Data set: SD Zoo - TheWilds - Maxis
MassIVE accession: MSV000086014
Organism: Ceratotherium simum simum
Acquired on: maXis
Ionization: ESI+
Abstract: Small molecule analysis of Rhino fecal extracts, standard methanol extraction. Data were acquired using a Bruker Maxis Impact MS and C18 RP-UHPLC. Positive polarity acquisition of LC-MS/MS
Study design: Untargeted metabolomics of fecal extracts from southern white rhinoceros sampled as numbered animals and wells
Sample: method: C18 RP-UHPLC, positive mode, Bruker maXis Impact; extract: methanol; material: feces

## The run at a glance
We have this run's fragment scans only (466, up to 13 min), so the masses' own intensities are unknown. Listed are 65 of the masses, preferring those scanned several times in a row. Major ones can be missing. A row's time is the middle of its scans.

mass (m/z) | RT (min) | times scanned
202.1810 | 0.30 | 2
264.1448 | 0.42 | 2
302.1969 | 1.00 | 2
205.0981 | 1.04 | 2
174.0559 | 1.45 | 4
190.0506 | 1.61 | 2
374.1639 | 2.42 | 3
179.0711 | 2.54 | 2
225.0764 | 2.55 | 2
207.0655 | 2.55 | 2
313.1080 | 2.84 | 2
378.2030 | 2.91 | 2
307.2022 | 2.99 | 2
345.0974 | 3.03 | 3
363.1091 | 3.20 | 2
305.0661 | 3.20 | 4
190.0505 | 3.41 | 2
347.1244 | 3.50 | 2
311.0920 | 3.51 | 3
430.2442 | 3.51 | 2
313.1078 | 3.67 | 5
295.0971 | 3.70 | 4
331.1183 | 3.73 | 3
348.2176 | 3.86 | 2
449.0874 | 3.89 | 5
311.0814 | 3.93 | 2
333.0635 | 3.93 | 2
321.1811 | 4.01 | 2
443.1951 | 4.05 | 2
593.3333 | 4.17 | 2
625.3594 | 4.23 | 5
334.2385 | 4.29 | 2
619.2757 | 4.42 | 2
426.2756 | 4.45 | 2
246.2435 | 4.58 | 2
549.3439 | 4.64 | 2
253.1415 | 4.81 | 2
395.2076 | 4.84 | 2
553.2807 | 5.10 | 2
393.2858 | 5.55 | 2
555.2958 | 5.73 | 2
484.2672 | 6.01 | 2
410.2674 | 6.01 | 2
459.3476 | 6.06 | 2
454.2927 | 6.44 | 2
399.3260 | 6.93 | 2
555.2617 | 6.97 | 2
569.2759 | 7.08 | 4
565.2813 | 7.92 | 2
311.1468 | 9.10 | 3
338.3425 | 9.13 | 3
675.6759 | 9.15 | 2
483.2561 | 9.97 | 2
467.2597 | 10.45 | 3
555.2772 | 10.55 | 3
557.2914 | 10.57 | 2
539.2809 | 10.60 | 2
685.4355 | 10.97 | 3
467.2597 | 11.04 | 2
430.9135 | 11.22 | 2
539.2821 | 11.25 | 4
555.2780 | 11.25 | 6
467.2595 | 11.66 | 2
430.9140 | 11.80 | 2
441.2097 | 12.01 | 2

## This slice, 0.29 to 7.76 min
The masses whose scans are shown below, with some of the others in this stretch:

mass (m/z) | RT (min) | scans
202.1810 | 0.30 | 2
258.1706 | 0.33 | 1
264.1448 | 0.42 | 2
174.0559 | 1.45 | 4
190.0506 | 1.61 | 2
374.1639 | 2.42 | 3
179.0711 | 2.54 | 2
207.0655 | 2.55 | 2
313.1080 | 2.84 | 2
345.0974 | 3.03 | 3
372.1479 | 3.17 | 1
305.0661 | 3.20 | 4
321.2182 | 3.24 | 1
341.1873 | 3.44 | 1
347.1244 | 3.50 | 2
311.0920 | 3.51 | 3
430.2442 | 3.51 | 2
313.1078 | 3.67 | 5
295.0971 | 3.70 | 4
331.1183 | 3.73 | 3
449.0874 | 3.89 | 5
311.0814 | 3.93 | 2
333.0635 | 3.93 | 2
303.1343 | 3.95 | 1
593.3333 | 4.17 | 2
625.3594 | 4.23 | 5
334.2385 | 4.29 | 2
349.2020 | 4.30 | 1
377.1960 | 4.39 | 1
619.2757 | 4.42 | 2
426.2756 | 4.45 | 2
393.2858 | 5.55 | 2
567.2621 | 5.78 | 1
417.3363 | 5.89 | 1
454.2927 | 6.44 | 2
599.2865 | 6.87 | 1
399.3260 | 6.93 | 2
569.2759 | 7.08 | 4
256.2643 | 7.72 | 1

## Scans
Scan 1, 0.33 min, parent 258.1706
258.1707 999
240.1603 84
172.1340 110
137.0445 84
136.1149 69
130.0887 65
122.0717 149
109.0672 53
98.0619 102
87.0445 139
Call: Ion formula probably C13H24NO4+. Confidence 0.55.
Assigned peaks:
- m/z 87.0445 C4H7O2+
- m/z 98.0619 C5H8NO+
- m/z 109.0672 C7H9O+
- m/z 130.0887 C6H12NO2+
- m/z 172.1340 C9H18NO2+ (C4H6O2 lost)
- m/z 240.1603 C13H22NO3+ (H2O lost)
- m/z 258.1707 C13H24NO4+ (precursor)

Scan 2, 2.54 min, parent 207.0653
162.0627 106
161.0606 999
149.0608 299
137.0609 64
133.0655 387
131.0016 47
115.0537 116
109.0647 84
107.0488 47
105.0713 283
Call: C11H11O4+; most likely C11H10O4 as [M+H]+. No structure assigned. Confidence 0.75.
Assigned peaks:
- m/z 105.0713 C8H9+
- m/z 107.0488 C7H7O+
- m/z 109.0647 C7H9O+ (C4H2O3 lost)
- m/z 115.0537 C9H7+ (C2H4O4 lost)
- m/z 133.0655 C9H9O+ (C2H2O3 lost)
- m/z 137.0609 C8H9O2+ (C3H2O2 lost)
- m/z 149.0608 C9H9O2+ (C2H2O2 lost)
- m/z 161.0606 C10H9O2+ (CH2O2 lost)

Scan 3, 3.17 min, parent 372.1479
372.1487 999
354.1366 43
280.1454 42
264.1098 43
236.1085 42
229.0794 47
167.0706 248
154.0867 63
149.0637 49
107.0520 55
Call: Neutral losses: H2O to 354.1366.

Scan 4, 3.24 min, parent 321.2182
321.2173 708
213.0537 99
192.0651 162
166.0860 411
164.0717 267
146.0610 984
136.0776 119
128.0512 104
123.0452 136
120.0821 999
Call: Ion formula probably C18H29N2O3+. Confidence 0.57.
Assigned peaks:
- m/z 120.0821 C8H10N+
- m/z 128.0512 C9H6N+
- m/z 136.0776 C8H10NO+
- m/z 146.0610 C9H8NO+
- m/z 164.0717 C9H10NO2+
- m/z 166.0860 C9H12NO2+
- m/z 192.0651 C10H10NO3+
- m/z 321.2173 C18H29N2O3+ (precursor)
Ranked candidates for C18H28N2O3 [M+H]+:
- 2-(octylcarbamoylamino)-3-phenylpropanoic acid, CCCCCCCCNC(=O)NC(Cc1ccccc1)C(=O)O 6%
- NCCCCCCCCC(=O)NC(Cc1ccccc1)C(=O)O (in silico) 4%
- other 90%

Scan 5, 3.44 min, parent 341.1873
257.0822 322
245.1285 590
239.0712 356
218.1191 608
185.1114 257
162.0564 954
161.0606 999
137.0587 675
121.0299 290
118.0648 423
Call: Tentative formulas, best first: C20H25N2O3+, score 0.54. Top candidate: [M+H]+ of C20H24N2O3. Under C20H25N2O3+: fragments: 245.1285 C14H17N2O2+, 239.0712 C15H11O3+, 218.1191 C13H16NO2+, 162.0564 C9H8NO2+, 161.0606 C10H9O2+, 137.0587 C8H9O2+, 121.0299 C7H5O2+, 118.0648 C8H8N+.

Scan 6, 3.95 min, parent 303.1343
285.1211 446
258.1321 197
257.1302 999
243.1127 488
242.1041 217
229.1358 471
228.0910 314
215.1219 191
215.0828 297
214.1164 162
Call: C16H19N2O4+; most likely C16H18N2O4 as [M+H]+. No structure assigned. Confidence 0.93.
Assigned peaks:
- m/z 215.0828 C12H11N2O2+ (C4H8O2 lost)
- m/z 229.1358 C14H17N2O+ (C2H2O3 lost)
- m/z 243.1127 C14H15N2O2+ (C2H4O2 lost)
- m/z 257.1302 C15H17N2O2+ (CH2O2 lost)
Ranked candidates for C16H18N2O4 [M+H]+:
- C=CC1=C(C)C(=O)NC1=CC1=C(C)C(CCC(=O)O)C(=O)N1 14%
- C=CC1=C(C)C(=CC2=C(C)C(CCC(=O)O)C(=O)N2)NC1=O 13%
- other 73%

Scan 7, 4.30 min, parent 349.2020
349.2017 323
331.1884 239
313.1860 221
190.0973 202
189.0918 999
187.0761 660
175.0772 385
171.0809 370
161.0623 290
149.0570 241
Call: Composition C20H29O5+; not identified further. Confidence 0.95.
Assigned peaks:
- m/z 161.0623 C10H9O2+
- m/z 171.0809 C12H11O+
- m/z 175.0772 C11H11O2+
- m/z 187.0761 C12H11O2+
- m/z 189.0918 C12H13O2+
- m/z 349.2017 C20H29O5+ (precursor)

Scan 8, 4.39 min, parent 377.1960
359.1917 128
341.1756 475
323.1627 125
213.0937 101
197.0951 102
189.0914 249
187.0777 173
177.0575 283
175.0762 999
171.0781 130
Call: Ion formula probably C21H29O6+. Confidence 0.55.
Assigned peaks:
- m/z 175.0762 C11H11O2+
- m/z 177.0575 C10H9O3+
- m/z 187.0777 C12H11O2+
- m/z 189.0914 C12H13O2+
- m/z 197.0951 C14H13O+
- m/z 213.0937 C14H13O2+
- m/z 323.1627 C21H23O3+ (3 H2O lost)
- m/z 341.1756 C21H25O4+ (2 H2O lost)
- m/z 359.1917 C21H27O5+ (H2O lost)

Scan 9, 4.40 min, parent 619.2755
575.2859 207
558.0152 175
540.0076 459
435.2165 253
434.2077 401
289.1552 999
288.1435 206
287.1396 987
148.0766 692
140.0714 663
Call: C33H39N4O8+; most likely C33H38N4O8 as [M+H]+. No structure assigned. Confidence 0.92. Class: Tetrapyrroles and derivatives.
Assigned peaks:
- m/z 140.0714 C7H10NO2+
- m/z 148.0766 C9H10NO+
- m/z 434.2077 C25H28N3O4+
- m/z 575.2859 C32H39N4O6+ (CO2 lost)
Ranked candidates for C33H38N4O8 [M+H]+:
- C=CC1=C(C)C(Cc2[nH]c(C3c4[nH]c(CC5NC(=O)C(C)=C5CCO)c(C)c4C(=O)C3C(=O)O)c(CCC(=O)O)c2C)NC1=O (in silico) 20%
- other 80%

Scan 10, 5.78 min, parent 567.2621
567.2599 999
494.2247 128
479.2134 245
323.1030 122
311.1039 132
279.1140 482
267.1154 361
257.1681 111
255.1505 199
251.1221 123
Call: No annotation.

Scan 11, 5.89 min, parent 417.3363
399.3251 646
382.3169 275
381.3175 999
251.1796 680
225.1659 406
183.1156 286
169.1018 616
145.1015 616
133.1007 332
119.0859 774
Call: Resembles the [M+H-2H2O]+ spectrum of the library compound (CC(CCCC(C)C1CCC2C3C(O)CC4CC(O)C(O)CC4(C)C3CC(O)C12C)C(=O)O, m/z 431.3156); the precursor differs by +H2 -O. That gives C27H45O3+. Treat the relationship as a lead only.
Assigned peaks:
- m/z 119.0859 C9H11+
- m/z 133.1007 C10H13+
- m/z 145.1015 C11H13+
- m/z 169.1018 C13H13+
- m/z 225.1659 C17H21+
- m/z 381.3175 C27H41O+ (2 H2O lost)
- m/z 399.3251 C27H43O2+ (H2O lost)

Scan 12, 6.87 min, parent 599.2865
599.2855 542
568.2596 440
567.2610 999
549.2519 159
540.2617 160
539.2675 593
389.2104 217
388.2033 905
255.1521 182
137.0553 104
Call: C34H39N4O6+; most likely C34H38N4O6 as [M+H]+. No structure assigned. Confidence 0.92. Class: Tetrapyrroles and derivatives.
Assigned peaks:
- m/z 137.0553 C3H9N2O4+
- m/z 255.1521 C16H19N2O+
- m/z 388.2033 C24H26N3O2+
- m/z 539.2675 C32H35N4O4+ (C2H4O2 lost)
- m/z 549.2519 C33H33N4O4+
- m/z 567.2610 C33H35N4O5+ (CH4O lost)
- m/z 599.2855 C34H39N4O6+ (precursor)
Ranked candidates for C34H38N4O6 [M+H]+:
- CCc1c2[nH]c(c1C)C=c1[nH]c(c(C)c1=CO)C=C1NC(C3=c4[nH]c(c(C)c4C(=O)C3C(=O)OC)=C2)C(CCC(=O)O)C1C 11%
- CCc1c2[nH]c(c1=CO)=Cc1[nH]c(c(C)c1C)C=C1NC(C3=c4[nH]c(c(C)c4C(=O)C3C(=O)OC)=C2)C(CCC(=O)O)C1C 7%
- other 82%

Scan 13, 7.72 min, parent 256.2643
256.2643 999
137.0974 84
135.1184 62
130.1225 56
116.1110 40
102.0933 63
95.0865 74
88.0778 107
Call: C16H34NO+; most likely C16H33NO as [M+H]+. No structure assigned. Confidence 0.94. Class: Fatty Acyls.
Assigned peaks:
- m/z 88.0778 C4H10NO+
- m/z 95.0865 C7H11+
- m/z 102.0933 C5H12NO+
- m/z 130.1225 C7H16NO+
- m/z 135.1184 C10H15+
- m/z 256.2643 C16H34NO+ (precursor)
Ranked candidates for C16H33NO [M+H]+:
- Palmitamide, CCCCCCCCCCCCCCCC(N)=O 35%
- other 65%

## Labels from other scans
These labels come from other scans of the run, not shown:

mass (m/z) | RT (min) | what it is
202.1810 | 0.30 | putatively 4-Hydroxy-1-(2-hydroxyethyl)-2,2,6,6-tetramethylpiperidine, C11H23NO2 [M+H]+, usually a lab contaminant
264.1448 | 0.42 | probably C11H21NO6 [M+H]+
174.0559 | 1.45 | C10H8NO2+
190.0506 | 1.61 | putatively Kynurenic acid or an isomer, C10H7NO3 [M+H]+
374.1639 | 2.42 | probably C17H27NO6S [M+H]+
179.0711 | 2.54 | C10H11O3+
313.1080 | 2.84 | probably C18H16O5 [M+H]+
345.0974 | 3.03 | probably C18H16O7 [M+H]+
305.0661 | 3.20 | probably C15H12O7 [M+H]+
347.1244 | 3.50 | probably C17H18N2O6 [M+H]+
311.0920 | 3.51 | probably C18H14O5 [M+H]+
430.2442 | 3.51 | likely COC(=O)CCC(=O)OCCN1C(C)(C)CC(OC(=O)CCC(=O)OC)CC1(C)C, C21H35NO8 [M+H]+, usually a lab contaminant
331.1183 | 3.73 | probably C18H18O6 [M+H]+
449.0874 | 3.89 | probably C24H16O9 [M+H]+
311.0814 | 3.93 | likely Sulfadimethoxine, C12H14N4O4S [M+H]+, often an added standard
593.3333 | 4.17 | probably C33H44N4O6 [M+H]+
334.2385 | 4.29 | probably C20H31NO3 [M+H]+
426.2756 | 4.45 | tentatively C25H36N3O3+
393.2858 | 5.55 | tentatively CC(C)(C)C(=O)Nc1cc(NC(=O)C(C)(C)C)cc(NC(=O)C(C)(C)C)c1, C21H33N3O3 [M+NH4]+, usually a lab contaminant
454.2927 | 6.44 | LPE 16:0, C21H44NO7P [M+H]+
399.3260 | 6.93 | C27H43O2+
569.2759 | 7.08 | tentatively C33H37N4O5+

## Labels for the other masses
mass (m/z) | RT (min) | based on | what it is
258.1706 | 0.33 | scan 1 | tentatively C13H24NO4+
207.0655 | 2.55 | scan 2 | probably C11H10O4 [M+H]+
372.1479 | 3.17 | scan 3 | unassigned
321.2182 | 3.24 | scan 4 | tentatively C18H29N2O3+
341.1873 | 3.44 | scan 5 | unassigned
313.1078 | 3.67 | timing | probably [M+H-H2O]+ of the molecule that gives 331.1183 (C18H18O6)
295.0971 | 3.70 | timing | probably [M+H-2H2O]+ of the molecule that gives 331.1183 (C18H18O6)
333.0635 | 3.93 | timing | probably [M+Na]+ of the molecule that gives 311.0814 (likely Sulfadimethoxine), often an added standard
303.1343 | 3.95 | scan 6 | probably C16H18N2O4 [M+H]+
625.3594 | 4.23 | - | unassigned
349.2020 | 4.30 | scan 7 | C20H29O5+
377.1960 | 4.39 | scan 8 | tentatively C21H29O6+
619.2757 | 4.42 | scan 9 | probably C33H38N4O8 [M+H]+
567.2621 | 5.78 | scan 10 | unassigned
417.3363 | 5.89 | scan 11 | C27H45O3+
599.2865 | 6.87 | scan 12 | probably C34H38N4O6 [M+H]+
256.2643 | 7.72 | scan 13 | probably C16H33NO [M+H]+

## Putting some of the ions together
- At 3.73 min, 3 masses probably come from one molecule, C18H18O6: 331.1183 [M+H]+, 313.1078 [M+H-H2O]+ and 295.0971 [M+H-2H2O]+.
- At 3.93 min, 2 masses probably come from one molecule, likely Sulfadimethoxine (C12H14N4O4S), often an added standard: 311.0814 [M+H]+ and 333.0635 [M+Na]+.